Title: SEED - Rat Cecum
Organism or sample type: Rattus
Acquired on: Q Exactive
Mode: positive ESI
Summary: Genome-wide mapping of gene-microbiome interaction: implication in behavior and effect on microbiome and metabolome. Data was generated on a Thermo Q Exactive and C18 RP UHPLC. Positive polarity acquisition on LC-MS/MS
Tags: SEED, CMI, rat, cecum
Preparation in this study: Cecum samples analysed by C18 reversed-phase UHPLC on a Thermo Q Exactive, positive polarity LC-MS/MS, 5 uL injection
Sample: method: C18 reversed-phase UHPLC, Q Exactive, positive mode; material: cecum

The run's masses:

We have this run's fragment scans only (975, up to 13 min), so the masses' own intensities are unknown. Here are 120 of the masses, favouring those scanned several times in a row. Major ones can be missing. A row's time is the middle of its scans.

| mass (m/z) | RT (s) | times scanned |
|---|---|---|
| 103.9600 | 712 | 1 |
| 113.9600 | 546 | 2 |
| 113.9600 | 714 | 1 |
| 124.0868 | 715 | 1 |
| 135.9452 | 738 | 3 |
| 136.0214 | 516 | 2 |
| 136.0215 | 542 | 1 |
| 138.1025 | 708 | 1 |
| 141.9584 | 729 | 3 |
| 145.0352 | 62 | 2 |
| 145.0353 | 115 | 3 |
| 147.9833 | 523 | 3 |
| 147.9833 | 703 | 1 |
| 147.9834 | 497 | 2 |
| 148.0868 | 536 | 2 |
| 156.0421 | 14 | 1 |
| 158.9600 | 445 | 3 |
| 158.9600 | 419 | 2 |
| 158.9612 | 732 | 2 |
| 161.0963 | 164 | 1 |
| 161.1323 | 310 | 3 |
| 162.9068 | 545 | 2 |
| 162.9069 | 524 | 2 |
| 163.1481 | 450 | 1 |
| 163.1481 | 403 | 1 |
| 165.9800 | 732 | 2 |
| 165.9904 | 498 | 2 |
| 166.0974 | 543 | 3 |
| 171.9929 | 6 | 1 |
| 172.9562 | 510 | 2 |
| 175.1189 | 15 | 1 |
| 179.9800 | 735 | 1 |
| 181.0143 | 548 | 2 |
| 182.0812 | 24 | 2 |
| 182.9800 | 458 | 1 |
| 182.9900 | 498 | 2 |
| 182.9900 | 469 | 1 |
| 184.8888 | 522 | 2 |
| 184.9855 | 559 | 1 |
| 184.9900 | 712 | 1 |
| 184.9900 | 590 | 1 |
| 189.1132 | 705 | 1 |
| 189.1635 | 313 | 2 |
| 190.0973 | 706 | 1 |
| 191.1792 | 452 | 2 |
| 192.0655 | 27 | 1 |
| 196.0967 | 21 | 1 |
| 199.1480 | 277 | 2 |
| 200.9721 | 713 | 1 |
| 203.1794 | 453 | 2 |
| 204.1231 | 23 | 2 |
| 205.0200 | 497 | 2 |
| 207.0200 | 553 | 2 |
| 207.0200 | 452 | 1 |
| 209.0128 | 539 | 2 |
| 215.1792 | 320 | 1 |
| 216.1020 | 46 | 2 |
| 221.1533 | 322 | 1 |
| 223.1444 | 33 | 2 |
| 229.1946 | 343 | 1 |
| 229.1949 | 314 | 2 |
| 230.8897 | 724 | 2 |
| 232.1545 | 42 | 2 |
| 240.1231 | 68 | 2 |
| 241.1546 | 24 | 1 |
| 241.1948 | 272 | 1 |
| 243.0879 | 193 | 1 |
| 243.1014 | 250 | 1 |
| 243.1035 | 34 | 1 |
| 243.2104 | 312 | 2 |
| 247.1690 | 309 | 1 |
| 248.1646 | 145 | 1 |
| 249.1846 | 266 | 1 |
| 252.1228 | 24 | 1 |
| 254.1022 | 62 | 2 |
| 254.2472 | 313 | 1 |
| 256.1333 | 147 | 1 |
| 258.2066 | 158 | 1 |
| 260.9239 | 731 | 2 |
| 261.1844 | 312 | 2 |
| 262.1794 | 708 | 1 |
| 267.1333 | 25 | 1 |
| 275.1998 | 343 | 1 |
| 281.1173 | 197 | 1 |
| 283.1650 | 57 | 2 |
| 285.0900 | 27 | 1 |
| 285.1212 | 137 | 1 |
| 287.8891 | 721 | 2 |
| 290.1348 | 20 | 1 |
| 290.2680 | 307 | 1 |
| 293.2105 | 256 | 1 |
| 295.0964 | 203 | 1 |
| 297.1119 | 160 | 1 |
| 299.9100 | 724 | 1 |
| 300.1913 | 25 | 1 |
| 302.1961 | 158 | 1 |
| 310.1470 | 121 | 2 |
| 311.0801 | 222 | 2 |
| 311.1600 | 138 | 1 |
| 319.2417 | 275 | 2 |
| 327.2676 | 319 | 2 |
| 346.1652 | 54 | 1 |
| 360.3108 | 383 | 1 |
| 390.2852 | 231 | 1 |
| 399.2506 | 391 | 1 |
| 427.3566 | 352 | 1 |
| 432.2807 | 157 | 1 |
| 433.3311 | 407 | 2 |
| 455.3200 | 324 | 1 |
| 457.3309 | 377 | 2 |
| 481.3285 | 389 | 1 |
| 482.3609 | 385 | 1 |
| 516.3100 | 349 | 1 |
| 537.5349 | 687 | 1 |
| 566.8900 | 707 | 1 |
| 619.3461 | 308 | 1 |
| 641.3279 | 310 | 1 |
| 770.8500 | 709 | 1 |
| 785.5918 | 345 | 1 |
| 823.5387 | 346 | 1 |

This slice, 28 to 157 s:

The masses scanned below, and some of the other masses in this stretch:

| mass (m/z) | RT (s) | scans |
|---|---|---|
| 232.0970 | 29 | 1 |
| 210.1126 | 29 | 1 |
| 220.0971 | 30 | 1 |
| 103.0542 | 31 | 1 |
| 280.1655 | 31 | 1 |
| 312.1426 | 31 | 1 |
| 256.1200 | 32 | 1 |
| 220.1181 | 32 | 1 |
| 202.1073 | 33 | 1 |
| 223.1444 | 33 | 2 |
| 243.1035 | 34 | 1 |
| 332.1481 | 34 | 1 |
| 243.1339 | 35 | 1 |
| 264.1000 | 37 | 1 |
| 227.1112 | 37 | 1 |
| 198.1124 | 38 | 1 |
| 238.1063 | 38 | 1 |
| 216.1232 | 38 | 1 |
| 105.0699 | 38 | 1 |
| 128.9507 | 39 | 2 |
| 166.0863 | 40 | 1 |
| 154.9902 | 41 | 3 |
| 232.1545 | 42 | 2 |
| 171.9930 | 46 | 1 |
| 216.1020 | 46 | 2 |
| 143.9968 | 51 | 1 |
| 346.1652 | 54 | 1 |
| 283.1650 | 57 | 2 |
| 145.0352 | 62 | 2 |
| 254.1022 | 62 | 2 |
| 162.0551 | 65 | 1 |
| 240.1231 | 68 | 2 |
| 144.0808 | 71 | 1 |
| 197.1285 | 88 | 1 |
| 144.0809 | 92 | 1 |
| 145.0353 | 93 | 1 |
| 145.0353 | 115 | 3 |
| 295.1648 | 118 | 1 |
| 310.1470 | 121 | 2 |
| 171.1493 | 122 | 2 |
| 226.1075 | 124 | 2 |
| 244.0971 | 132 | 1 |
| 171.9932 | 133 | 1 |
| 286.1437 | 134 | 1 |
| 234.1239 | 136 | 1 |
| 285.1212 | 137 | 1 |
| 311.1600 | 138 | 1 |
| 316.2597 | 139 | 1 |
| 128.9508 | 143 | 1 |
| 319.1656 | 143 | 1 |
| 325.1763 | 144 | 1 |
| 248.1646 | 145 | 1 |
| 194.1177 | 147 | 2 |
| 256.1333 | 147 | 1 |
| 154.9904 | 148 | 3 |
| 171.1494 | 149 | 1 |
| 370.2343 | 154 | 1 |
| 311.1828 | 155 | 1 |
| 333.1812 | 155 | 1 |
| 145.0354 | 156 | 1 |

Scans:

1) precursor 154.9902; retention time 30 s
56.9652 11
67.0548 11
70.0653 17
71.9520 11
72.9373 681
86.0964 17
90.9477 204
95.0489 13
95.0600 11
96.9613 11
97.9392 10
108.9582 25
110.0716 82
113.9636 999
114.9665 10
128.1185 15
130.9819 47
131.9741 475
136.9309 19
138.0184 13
Reads as inorganic or metal-containing ion. Confidence 0.80.

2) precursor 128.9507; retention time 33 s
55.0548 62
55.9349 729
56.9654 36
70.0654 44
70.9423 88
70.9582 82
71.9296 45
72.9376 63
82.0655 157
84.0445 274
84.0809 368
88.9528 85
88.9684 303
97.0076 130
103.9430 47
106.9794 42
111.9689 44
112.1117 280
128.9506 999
Reads as inorganic or metal-containing ion. Confidence 0.80.

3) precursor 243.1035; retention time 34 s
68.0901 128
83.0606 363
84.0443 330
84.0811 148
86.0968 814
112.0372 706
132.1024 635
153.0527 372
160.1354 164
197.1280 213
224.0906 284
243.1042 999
Tentatively pantothenic acid, CC(C)(CO)C(O)C(=O)NCCC(=O)O or a related isomer (C9H17NO5, [M+Na]+). What was isolated is the M+1 isotope of that ion. Confidence 0.55.

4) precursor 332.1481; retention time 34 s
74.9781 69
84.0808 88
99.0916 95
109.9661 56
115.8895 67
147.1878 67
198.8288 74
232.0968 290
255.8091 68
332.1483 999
Best ion formula, uncertain: C18H22NO5+. A better scan would help confirm this.

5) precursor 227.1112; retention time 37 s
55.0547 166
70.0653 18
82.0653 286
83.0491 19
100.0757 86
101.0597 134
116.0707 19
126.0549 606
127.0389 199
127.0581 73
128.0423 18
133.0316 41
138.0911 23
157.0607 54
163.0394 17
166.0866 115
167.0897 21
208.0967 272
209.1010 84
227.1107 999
Ion formula C11H16NO4+; adduct and structure open. What was isolated is the M+1 isotope of that ion. Confidence 0.95.

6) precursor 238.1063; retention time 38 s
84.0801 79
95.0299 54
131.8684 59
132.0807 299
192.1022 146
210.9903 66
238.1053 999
Small ions: 132.0807 C9H10N+, 84.0801 C5H10N+. Candidate ion formulas, none certain: C12H16NO4+ 0.50. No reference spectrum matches.

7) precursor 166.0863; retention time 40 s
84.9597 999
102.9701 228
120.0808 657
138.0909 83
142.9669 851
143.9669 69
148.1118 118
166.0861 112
Neutral losses: CH2O2 to 120.0808. Assigned ions: 138.0909 C8H12NO+, 120.0808 C8H10N+. Ion formula C9H12NO2+; adduct and structure open. Much of the strong signal is not assigned to this ion.

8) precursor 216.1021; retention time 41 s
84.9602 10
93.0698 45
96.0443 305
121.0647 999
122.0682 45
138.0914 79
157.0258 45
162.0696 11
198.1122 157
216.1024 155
Fragments: 121.0647 C8H9O+, 96.0443 C5H6NO+, 93.0698 C7H9+. Ion C13H14NO2+, likely [M+H]+ of C13H13NO2; structure open. Confidence 0.80.

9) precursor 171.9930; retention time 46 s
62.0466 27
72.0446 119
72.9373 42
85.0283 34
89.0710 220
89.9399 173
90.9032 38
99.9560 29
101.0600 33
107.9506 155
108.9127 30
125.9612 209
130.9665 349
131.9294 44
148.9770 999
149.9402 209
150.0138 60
Reads as inorganic or metal-containing ion. Confidence 0.80.

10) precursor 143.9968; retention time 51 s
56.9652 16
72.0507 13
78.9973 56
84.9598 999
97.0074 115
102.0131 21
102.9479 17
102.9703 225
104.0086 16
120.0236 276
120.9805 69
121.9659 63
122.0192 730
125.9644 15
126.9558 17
Reads as inorganic or metal-containing ion. A better scan would help confirm this. Confidence 0.78.

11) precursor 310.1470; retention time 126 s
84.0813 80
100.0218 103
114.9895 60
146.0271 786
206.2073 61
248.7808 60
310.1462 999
Best ion formula, uncertain: C16H24NO3S+. A better scan would help confirm this. Confidence 0.80.
Chance of each structure for C16H23NO3S [M+H]+: CCC(C)(C)c1ccc(OCC2NC(C(=O)O)CS2)cc1: 0.24 | Cc1ccc(C(C)(C)C)c(OCC2NC(C(=O)O)CS2)c1: 0.07 | none of these: 0.69

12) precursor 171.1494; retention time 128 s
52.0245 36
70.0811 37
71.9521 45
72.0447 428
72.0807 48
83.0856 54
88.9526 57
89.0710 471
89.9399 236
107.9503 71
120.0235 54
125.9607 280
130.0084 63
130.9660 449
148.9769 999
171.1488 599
Assigned product ions: 89.0710 C3H9N2O+, 72.0447 C3H6NO+. Best ion formula, uncertain: C9H19N2O+. Much of the strong signal is not assigned to this ion.

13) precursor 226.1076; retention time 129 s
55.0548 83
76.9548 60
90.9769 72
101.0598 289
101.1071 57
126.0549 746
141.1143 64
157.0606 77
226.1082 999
Assigned ions: 126.0549 C6H8NO2+, 101.0598 C5H9O2+, 55.0548 C4H7+. Best ion formula, uncertain: C11H16NO4+. Confidence 0.63.
Chance of each structure for C11H15NO4 [M+H]+: 5-(3-hydroxy-2-methyl-4-oxo-1-pyridinyl)pentanoic acid, Cc1c(O)c(=O)ccn1CCCCC(=O)O: 0.35 | none of these: 0.65

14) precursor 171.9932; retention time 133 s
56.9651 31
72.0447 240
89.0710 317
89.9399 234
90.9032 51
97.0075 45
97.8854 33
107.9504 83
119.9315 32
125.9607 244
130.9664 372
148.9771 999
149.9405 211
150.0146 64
Reads as inorganic or metal-containing ion. Confidence 0.80.

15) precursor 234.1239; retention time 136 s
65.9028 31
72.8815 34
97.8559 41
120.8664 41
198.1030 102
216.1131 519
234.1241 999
Neutral losses: H2O to 216.1131, 2 H2O to 198.1030. Ion C12H16N3O2+, likely [M+H]+ of C12H15N3O2; structure open. A better scan would help confirm this. Confidence 0.82.

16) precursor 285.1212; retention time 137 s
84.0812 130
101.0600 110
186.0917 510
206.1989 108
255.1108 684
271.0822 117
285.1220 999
Neutral losses: CH2O to 255.1108. Ion C14H18N2NaO3+, likely [M+Na]+ of C14H18N2O3; structure open. A better scan would help confirm this. Confidence 0.78.

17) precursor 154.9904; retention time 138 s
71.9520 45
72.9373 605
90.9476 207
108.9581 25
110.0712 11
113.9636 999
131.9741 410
Reads as inorganic or metal-containing ion. Confidence 0.80.

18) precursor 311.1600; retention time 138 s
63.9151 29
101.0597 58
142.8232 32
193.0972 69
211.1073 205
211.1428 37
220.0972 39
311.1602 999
Neutral losses: C3H9NO2 to 220.0972. Ion C15H23N2O5+, likely [M+H]+ of C15H22N2O5; structure open. A better scan would help confirm this. Confidence 0.76.

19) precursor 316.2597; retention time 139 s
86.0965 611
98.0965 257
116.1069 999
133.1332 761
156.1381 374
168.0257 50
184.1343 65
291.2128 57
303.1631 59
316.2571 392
Candidate ion formulas, none certain: C16H34N3O3+ 0.67. The first would be C16H33N3O3 as [M+H]+. Under C16H34N3O3+: assigned ions: 133.1332 C6H17N2O+, 116.1069 C6H14NO+, 86.0965 C5H12N+. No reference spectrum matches.

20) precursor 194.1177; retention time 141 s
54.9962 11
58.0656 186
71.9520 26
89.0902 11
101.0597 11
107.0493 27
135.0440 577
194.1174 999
Neutral losses: C3H9N to 135.0440. [M]+ of C11H16NO2; best candidate, uncertain: (4-carboxyphenyl)methyl-trimethylazanium, C[N+](C)(C)Cc1ccc(C(=O)O)cc1. Confidence 0.58.
Chance of each structure for C11H16NO2 [M]+: (4-carboxyphenyl)methyl-trimethylazanium, C[N+](C)(C)Cc1ccc(C(=O)O)cc1: 0.58 | (3-carboxyphenyl)methyl-trimethylazanium, C[N+](C)(C)Cc1cccc(C(=O)O)c1: 0.06 | none of these: 0.36

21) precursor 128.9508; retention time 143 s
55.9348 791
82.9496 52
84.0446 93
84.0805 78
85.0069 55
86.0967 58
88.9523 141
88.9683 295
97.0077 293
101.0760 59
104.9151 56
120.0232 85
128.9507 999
Reads as inorganic or metal-containing ion. Confidence 0.80.

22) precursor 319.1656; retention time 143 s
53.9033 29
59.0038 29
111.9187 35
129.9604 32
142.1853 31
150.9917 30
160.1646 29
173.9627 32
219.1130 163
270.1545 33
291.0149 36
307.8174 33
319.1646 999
Best ion formula, uncertain: C17H23N2O4+. A better scan would help confirm this.

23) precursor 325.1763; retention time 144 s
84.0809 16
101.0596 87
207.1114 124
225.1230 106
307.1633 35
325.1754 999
Best ion formula, uncertain: C16H25N2O5+. A better scan would help confirm this. Confidence 0.77.

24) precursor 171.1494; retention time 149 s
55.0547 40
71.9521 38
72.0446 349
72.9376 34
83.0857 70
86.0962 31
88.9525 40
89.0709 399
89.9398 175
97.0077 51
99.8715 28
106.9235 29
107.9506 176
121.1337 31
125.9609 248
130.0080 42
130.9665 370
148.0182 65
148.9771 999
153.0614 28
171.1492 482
Assigned ions: 89.0709 C3H9N2O+, 83.0857 C6H11+, 72.0446 C3H6NO+, 55.0547 C4H7+. Best ion formula, uncertain: C9H19N2O+. Much of the strong signal is not assigned to this ion.

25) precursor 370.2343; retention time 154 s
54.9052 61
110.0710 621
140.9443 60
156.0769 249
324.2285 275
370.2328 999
Neutral losses: CH2O2 to 324.2285. Peaks explained: 324.2285 C17H30N3O3+, 156.0769 C6H10N3O2+, 110.0710 C5H8N3+. Best ion formula, uncertain: C18H32N3O5+. Confidence 0.84. Likely class: Carboxylic acids and derivatives.

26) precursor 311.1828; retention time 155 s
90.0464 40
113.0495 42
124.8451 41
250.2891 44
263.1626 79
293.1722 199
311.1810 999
Neutral losses: H2O to 293.1722. Best ion formula, uncertain: C15H28NaO5+. Confidence 0.66.

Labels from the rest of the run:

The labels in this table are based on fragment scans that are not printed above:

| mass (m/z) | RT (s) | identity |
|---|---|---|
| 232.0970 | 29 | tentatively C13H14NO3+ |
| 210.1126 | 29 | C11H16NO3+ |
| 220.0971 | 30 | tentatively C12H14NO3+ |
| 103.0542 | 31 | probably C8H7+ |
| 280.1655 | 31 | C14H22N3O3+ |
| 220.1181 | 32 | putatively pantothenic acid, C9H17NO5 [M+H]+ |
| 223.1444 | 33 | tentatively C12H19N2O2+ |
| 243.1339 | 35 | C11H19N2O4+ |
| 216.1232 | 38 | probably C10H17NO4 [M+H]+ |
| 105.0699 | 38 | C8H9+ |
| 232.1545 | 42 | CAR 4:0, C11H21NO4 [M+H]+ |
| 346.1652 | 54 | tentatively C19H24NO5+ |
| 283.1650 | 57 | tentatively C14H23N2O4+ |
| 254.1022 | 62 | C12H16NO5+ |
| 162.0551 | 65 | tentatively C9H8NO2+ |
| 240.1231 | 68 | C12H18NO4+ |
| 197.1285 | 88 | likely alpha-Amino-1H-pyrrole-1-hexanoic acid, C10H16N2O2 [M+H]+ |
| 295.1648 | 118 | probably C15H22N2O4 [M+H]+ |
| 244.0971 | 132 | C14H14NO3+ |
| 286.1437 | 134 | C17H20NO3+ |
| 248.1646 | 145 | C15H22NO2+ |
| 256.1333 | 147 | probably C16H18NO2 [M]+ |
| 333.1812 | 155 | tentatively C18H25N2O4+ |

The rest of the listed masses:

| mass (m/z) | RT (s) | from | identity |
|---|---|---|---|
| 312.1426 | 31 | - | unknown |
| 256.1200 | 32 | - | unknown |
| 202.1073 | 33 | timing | probably [M+H-H2O]+ of the molecule that gives 220.1181 (putatively pantothenic acid) |
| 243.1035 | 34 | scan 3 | perhaps an isotope peak of C9H17NNaO5+ |
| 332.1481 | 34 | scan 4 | tentatively C18H22NO5+ |
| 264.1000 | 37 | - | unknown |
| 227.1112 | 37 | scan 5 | perhaps an isotope peak of C11H16NO4+ |
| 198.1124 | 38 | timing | probably [M+H-H2O]+ of the molecule that gives 216.1232 (C10H17NO4) |
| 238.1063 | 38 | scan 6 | unknown |
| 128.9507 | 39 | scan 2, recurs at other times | probably an inorganic or metal-containing ion (perhaps background, or a peak's tail) |
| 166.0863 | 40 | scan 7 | probably C9H12NO2+ (the spectrum may be mixed) |
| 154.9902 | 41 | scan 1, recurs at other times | probably an inorganic or metal-containing ion (perhaps background, or a peak's tail) |
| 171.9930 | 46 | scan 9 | probably an inorganic or metal-containing ion |
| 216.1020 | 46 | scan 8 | probably C13H13NO2 [M+H]+ |
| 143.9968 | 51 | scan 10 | probably an inorganic or metal-containing ion |
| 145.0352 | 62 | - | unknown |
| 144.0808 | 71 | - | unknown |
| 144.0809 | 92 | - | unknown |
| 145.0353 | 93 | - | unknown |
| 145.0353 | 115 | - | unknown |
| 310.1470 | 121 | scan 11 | tentatively C16H24NO3S+ |
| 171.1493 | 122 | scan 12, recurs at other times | tentatively C9H19N2O+ (the spectrum may be mixed) (perhaps background, or a peak's tail) |
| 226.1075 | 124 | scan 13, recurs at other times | tentatively C11H16NO4+ (perhaps background, or a peak's tail) |
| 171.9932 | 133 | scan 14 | probably an inorganic or metal-containing ion |
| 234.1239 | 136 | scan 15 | probably C12H15N3O2 [M+H]+ |
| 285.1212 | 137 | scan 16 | probably C14H18N2O3 [M+Na]+ |
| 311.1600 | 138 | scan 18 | probably C15H22N2O5 [M+H]+ |
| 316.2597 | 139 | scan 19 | unknown |
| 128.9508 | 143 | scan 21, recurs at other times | probably an inorganic or metal-containing ion (perhaps background, or a peak's tail) |
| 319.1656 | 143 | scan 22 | tentatively C17H23N2O4+ |
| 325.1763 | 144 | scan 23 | tentatively C16H25N2O5+ |
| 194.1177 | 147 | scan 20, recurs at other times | tentatively (4-carboxyphenyl)methyl-trimethylazanium, C11H16NO2 [M]+, usually a lab contaminant (perhaps background, or a peak's tail) |
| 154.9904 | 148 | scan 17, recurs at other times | probably an inorganic or metal-containing ion (perhaps background, or a peak's tail) |
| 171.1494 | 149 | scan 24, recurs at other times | tentatively C9H19N2O+ (the spectrum may be mixed) (perhaps background, or a peak's tail) |
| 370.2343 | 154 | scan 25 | tentatively C18H32N3O5+ |
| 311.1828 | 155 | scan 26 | tentatively C15H28NaO5+ |
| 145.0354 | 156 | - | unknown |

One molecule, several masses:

- At 32 s, 2 masses probably come from one molecule, putatively pantothenic acid (C9H17NO5): 220.1181 [M+H]+ and 202.1073 [M+H-H2O]+.
- At 38 s, 2 masses probably come from one molecule, C10H17NO4: 216.1232 [M+H]+ and 198.1124 [M+H-H2O]+.